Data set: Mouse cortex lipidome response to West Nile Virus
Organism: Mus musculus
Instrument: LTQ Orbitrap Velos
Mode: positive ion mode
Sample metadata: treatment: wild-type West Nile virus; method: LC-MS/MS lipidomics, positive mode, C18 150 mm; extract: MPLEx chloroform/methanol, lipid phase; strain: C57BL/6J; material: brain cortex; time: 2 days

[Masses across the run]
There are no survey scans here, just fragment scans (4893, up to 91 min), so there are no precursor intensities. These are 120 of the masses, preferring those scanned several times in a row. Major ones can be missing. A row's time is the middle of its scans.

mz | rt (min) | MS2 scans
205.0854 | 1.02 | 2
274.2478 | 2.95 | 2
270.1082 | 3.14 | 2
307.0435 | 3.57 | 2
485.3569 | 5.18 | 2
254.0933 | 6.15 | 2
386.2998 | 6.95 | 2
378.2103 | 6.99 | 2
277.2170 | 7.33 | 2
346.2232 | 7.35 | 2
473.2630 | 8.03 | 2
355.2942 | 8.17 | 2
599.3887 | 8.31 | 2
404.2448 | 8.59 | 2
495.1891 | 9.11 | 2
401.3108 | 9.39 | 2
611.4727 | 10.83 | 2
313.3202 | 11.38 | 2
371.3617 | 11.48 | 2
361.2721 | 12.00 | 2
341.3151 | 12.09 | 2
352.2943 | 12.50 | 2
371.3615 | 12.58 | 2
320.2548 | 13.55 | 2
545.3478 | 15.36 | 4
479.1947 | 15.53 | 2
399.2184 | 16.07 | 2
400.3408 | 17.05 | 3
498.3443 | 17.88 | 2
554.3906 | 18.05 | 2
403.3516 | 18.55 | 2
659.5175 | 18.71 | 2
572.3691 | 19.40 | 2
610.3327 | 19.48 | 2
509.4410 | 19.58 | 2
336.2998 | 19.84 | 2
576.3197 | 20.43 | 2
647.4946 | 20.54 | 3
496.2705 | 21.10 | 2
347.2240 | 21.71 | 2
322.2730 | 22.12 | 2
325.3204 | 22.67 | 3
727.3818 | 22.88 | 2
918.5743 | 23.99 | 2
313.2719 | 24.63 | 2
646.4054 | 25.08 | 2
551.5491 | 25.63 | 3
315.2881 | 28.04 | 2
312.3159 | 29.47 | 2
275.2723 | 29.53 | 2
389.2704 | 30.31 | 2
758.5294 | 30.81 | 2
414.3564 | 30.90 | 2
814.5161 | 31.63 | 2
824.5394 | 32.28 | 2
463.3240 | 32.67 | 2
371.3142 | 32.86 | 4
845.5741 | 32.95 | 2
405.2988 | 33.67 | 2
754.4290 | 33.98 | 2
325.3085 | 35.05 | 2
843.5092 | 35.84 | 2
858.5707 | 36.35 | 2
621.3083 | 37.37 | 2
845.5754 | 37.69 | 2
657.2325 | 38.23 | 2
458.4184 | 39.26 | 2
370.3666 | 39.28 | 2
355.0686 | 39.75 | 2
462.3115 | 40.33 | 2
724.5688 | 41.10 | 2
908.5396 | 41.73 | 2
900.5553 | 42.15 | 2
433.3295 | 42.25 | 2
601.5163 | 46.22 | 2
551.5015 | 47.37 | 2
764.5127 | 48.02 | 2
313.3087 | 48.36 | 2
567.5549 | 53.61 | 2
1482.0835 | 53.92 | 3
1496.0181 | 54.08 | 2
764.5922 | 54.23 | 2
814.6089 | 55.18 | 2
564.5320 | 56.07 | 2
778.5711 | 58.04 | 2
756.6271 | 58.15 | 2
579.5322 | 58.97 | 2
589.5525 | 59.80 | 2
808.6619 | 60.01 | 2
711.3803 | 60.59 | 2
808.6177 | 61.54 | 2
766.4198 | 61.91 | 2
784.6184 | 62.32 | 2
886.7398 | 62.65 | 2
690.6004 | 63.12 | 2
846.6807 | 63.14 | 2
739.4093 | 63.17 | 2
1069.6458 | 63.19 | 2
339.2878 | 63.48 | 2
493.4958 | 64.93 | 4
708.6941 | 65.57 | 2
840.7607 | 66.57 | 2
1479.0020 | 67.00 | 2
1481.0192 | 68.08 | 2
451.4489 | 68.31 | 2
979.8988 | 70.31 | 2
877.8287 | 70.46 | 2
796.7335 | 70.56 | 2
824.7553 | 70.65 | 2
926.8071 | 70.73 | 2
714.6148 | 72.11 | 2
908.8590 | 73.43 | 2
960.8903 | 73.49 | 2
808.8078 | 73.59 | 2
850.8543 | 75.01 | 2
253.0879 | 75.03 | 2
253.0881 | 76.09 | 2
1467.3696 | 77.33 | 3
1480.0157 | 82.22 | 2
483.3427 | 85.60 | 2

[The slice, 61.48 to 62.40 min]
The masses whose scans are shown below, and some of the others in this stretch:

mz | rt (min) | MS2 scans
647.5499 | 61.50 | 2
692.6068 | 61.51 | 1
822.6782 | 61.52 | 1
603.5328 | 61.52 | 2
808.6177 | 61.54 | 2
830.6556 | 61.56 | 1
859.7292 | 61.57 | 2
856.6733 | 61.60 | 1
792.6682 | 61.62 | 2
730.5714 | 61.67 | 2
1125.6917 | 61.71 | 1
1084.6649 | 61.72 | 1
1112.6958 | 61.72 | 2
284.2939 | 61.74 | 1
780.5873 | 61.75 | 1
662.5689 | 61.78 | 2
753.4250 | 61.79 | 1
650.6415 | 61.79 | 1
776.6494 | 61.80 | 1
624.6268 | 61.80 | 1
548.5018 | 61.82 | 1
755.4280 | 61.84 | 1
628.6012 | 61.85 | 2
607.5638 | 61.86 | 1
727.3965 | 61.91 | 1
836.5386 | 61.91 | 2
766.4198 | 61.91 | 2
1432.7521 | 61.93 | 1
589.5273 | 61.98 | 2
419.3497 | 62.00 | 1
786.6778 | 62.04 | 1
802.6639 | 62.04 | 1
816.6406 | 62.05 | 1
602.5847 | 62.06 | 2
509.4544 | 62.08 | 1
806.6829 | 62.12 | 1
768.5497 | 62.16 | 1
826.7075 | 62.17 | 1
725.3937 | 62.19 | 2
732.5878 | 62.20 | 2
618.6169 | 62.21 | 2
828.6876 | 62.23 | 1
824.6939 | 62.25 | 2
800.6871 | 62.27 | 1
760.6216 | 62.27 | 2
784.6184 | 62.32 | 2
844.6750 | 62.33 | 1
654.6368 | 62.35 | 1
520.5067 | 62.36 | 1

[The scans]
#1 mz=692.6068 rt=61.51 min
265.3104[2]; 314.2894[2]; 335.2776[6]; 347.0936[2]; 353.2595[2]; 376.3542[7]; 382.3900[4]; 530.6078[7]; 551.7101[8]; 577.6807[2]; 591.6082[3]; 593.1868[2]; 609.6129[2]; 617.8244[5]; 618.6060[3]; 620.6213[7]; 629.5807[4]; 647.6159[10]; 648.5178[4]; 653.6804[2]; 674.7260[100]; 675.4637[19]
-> Best ion formula, uncertain: C43H80NO5+. The selected precursor is its M+2 isotope peak.

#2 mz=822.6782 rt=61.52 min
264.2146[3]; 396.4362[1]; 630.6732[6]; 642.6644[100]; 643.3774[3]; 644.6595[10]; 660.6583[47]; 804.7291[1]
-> Best ion formula, uncertain: C49H92NO8+. This scan alone may not settle the call.
Peaks: 660.6583: C48H84+•

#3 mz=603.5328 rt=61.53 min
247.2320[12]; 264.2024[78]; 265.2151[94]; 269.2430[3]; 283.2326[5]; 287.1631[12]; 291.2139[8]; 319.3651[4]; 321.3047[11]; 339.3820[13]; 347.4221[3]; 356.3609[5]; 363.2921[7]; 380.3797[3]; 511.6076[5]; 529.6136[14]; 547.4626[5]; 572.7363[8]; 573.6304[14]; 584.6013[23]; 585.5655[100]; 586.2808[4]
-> Composition C39H71O4+; not identified further. This scan alone may not settle the call.

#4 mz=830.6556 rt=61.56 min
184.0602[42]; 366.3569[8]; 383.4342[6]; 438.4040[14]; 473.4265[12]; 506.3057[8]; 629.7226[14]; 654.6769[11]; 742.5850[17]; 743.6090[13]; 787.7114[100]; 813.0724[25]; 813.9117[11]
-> Best ion formula, uncertain: C47H93NO8P+. This scan alone may not settle the call.

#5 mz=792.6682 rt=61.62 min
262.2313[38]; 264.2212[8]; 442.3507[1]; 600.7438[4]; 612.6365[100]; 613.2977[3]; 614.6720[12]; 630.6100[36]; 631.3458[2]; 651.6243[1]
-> Best ion formula, uncertain: C48H90NO7+.

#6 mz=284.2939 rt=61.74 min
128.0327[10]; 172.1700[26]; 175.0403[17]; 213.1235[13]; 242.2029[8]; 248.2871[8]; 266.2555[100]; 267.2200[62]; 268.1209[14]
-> Ion C18H38NO+, likely [M+H]+ of C18H37NO; structure open.

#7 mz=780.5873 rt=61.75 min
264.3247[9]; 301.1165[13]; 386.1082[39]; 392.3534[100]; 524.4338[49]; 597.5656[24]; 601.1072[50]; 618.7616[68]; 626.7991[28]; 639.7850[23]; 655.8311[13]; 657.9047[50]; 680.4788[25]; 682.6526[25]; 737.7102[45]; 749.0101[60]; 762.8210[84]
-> Likely the lipid PE 40:3 (C45H84NO8P, [M+H-H2O]+).

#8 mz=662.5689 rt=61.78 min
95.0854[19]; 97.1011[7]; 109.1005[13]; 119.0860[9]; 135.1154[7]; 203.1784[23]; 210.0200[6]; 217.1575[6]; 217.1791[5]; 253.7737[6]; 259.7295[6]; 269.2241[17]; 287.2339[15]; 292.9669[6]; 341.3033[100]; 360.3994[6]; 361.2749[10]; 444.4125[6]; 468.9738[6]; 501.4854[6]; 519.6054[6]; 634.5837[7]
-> Best ion formula, uncertain: C41H76NO5+.
Peaks: 501.4854: C31H65O4+ loss of C10H11NO; 341.3033: C21H41O3+; 217.1791: C12H25O3+; 217.1575: C15H21O+; 203.1784: C15H23+; 119.0860: C9H11+; 109.1005: C8H13+; 97.1011: C7H13+; 95.0854: C7H11+

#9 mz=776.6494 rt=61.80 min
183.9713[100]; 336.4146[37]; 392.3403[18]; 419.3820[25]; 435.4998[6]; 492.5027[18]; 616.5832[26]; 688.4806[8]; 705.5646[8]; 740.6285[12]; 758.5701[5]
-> Best ion formula, uncertain: C44H91NO7P+. This scan alone may not settle the call.

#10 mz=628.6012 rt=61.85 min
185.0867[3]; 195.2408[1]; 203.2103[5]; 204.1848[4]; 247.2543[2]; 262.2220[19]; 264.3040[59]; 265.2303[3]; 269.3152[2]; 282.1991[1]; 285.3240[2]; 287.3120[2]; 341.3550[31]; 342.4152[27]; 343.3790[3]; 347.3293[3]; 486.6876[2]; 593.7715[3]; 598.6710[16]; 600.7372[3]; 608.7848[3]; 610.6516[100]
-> Composition C42H78NO2+; not identified further. This scan alone may not settle the call. Much of the strong signal is not assigned to this ion.

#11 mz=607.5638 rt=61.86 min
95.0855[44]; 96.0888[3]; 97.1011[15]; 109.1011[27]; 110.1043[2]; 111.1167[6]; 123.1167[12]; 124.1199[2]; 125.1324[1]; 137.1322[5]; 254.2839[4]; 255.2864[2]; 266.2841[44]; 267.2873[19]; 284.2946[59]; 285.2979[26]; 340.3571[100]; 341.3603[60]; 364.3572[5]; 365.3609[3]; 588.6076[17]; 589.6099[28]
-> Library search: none. No formula scored well. Small ions: 123.1167 C9H15+, 111.1167 C8H15+, 109.1011 C8H13+, 97.1011 C7H13+, 95.0855 C7H11+.

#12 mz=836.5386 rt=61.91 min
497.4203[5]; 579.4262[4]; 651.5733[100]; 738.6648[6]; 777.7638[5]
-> Composition C46H79NO10P+; not identified further. This scan alone may not settle the call.

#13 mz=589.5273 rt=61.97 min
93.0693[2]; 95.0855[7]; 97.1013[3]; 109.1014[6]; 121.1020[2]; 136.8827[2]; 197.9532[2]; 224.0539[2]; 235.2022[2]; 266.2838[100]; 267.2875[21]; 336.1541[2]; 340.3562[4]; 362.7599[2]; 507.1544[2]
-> Best ion formula, uncertain: C37H69N2O3+. Another ion of the same compound would help confirm this.
Peaks: 340.3562: C22H46NO+; 266.2838: C18H36N+; 109.1014: C8H13+; 95.0855: C7H11+

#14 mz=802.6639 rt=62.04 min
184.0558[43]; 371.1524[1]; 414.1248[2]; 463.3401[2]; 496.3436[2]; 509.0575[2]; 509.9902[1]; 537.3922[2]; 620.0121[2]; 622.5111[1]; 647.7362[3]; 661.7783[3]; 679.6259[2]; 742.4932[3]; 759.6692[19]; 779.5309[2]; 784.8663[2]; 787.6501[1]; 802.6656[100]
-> Best ion formula, uncertain: C46H93NO7P+. This scan alone may not settle the call.

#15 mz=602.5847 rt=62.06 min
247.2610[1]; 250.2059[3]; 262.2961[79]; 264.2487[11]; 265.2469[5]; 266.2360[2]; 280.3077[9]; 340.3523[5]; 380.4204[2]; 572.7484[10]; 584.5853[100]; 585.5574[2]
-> Composition C40H76NO2+; not identified further. This scan alone may not settle the call. Much of the strong signal is not assigned to this ion.

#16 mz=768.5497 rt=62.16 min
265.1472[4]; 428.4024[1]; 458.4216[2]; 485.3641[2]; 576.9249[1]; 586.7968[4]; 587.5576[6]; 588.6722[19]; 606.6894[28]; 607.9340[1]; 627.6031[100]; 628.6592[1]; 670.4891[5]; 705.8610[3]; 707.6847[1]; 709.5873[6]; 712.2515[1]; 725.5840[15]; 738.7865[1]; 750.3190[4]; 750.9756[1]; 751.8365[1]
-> Best ion formula, uncertain: C43H79NO8P+. This scan alone may not settle the call. Much of the strong signal is not assigned to this ion.

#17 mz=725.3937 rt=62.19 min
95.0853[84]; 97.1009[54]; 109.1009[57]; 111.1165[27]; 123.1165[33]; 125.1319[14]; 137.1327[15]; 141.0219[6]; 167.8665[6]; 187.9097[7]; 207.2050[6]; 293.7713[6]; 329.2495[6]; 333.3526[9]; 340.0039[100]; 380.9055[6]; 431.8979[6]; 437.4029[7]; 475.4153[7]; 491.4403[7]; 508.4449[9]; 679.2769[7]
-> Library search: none. No formula scored well. Small ions: 137.1327 C10H17+, 125.1319 C9H17+, 123.1165 C9H15+, 111.1165 C8H15+, 109.1009 C8H13+, 97.1009 C7H13+, 95.0853 C7H11+.

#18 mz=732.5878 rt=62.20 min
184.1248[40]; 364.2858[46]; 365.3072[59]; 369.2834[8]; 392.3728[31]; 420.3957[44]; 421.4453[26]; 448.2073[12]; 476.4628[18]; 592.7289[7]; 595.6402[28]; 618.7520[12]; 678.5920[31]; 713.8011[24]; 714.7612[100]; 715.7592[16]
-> Best ion formula, uncertain: C41H83NO7P+.

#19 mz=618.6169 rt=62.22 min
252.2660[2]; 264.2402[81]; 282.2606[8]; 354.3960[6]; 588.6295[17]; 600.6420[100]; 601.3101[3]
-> Likely inorganic or metal-containing ion.

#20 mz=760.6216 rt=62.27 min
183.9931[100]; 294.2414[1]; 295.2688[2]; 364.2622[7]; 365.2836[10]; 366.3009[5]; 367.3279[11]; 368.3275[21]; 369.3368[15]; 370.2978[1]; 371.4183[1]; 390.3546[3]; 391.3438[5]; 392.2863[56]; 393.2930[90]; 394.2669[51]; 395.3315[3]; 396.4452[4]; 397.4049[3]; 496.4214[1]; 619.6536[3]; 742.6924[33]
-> Best ion formula, uncertain: C43H87NO7P+. This scan alone may not settle the call.

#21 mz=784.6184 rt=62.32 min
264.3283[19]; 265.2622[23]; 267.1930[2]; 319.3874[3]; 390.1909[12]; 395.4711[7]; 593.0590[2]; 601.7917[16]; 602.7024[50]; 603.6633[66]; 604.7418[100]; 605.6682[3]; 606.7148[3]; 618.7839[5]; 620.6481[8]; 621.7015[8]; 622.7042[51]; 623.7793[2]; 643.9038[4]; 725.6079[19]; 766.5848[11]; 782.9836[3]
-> Best ion formula, uncertain: C45H87NO7P+. Much of the strong signal is not assigned to this ion.

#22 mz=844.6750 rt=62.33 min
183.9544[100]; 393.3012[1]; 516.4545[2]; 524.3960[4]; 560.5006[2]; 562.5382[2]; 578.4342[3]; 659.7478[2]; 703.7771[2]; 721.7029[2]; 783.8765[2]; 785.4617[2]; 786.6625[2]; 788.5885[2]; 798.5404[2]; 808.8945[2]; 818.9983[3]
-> Best ion formula, uncertain: C48H95NO8P+. This scan alone may not settle the call.

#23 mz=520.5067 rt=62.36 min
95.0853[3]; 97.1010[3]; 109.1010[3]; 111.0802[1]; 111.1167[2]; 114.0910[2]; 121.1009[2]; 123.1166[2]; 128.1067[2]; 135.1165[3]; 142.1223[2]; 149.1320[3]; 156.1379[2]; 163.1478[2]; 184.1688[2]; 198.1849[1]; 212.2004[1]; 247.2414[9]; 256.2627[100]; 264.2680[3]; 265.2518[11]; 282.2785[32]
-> [M+H]+ of C34H65NO2; a weak lead is N-hexadecanoyloctadec-9-enamide, CCCCCCCCC=CCCCCCCCC(=O)NC(=O)CCCCCCCCCCCCCCC or something close to it. Likely class: Fatty Acyls.
Peaks: 282.2785: C18H36NO+; 265.2518: C18H33O+; 256.2627: C16H34NO+; 247.2414: C18H31+

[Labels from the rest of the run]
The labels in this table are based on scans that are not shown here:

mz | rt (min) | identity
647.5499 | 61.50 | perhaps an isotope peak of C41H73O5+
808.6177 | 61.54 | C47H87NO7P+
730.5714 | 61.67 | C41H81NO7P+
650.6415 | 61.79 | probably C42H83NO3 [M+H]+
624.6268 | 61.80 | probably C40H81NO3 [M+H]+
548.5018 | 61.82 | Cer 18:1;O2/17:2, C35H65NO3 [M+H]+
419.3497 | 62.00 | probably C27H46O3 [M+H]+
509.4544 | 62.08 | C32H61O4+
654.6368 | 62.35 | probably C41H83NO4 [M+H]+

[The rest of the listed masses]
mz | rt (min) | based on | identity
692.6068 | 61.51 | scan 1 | perhaps an isotope peak of C43H80NO5+
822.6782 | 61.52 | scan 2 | tentatively C49H92NO8+
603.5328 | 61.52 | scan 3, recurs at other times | probably C39H71O4+ (perhaps background, or a peak's tail)
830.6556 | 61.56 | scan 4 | tentatively C47H93NO8P+
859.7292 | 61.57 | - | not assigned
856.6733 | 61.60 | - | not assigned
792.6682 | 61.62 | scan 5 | tentatively C48H90NO7+
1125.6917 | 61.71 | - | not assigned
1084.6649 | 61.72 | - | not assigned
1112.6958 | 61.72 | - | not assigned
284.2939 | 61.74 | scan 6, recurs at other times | probably C18H37NO [M+H]+ (perhaps background, or a peak's tail)
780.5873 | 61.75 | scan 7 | likely PE 40:3, C45H84NO8P [M+H-H2O]+
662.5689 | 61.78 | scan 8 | tentatively C41H76NO5+
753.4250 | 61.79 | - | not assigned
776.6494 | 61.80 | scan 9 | tentatively C44H91NO7P+
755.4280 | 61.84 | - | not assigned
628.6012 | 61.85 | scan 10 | probably C42H78NO2+ (the spectrum may be mixed)
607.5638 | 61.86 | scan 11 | not assigned
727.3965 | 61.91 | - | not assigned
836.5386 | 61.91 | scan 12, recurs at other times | probably C46H79NO10P+ (perhaps background, or a peak's tail)
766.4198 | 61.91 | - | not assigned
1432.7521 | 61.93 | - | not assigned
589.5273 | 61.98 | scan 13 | tentatively C37H69N2O3+
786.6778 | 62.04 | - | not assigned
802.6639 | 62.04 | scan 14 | tentatively C46H93NO7P+
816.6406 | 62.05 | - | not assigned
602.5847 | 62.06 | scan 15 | probably C40H76NO2+ (the spectrum may be mixed)
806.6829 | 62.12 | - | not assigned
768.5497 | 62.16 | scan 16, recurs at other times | tentatively C43H79NO8P+ (the spectrum may be mixed) (perhaps background, or a peak's tail)
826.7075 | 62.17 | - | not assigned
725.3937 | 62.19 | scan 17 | not assigned
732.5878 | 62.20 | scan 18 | tentatively C41H83NO7P+
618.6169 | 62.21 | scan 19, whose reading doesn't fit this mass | not assigned
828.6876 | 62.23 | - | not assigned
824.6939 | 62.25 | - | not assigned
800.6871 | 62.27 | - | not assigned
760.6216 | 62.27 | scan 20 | tentatively C43H87NO7P+
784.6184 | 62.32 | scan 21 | tentatively C45H87NO7P+ (the spectrum may be mixed)
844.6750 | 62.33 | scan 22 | tentatively C48H95NO8P+
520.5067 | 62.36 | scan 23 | tentatively N-hexadecanoyloctadec-9-enamide or an isomer, C34H65NO2 [M+H]+, usually a lab contaminant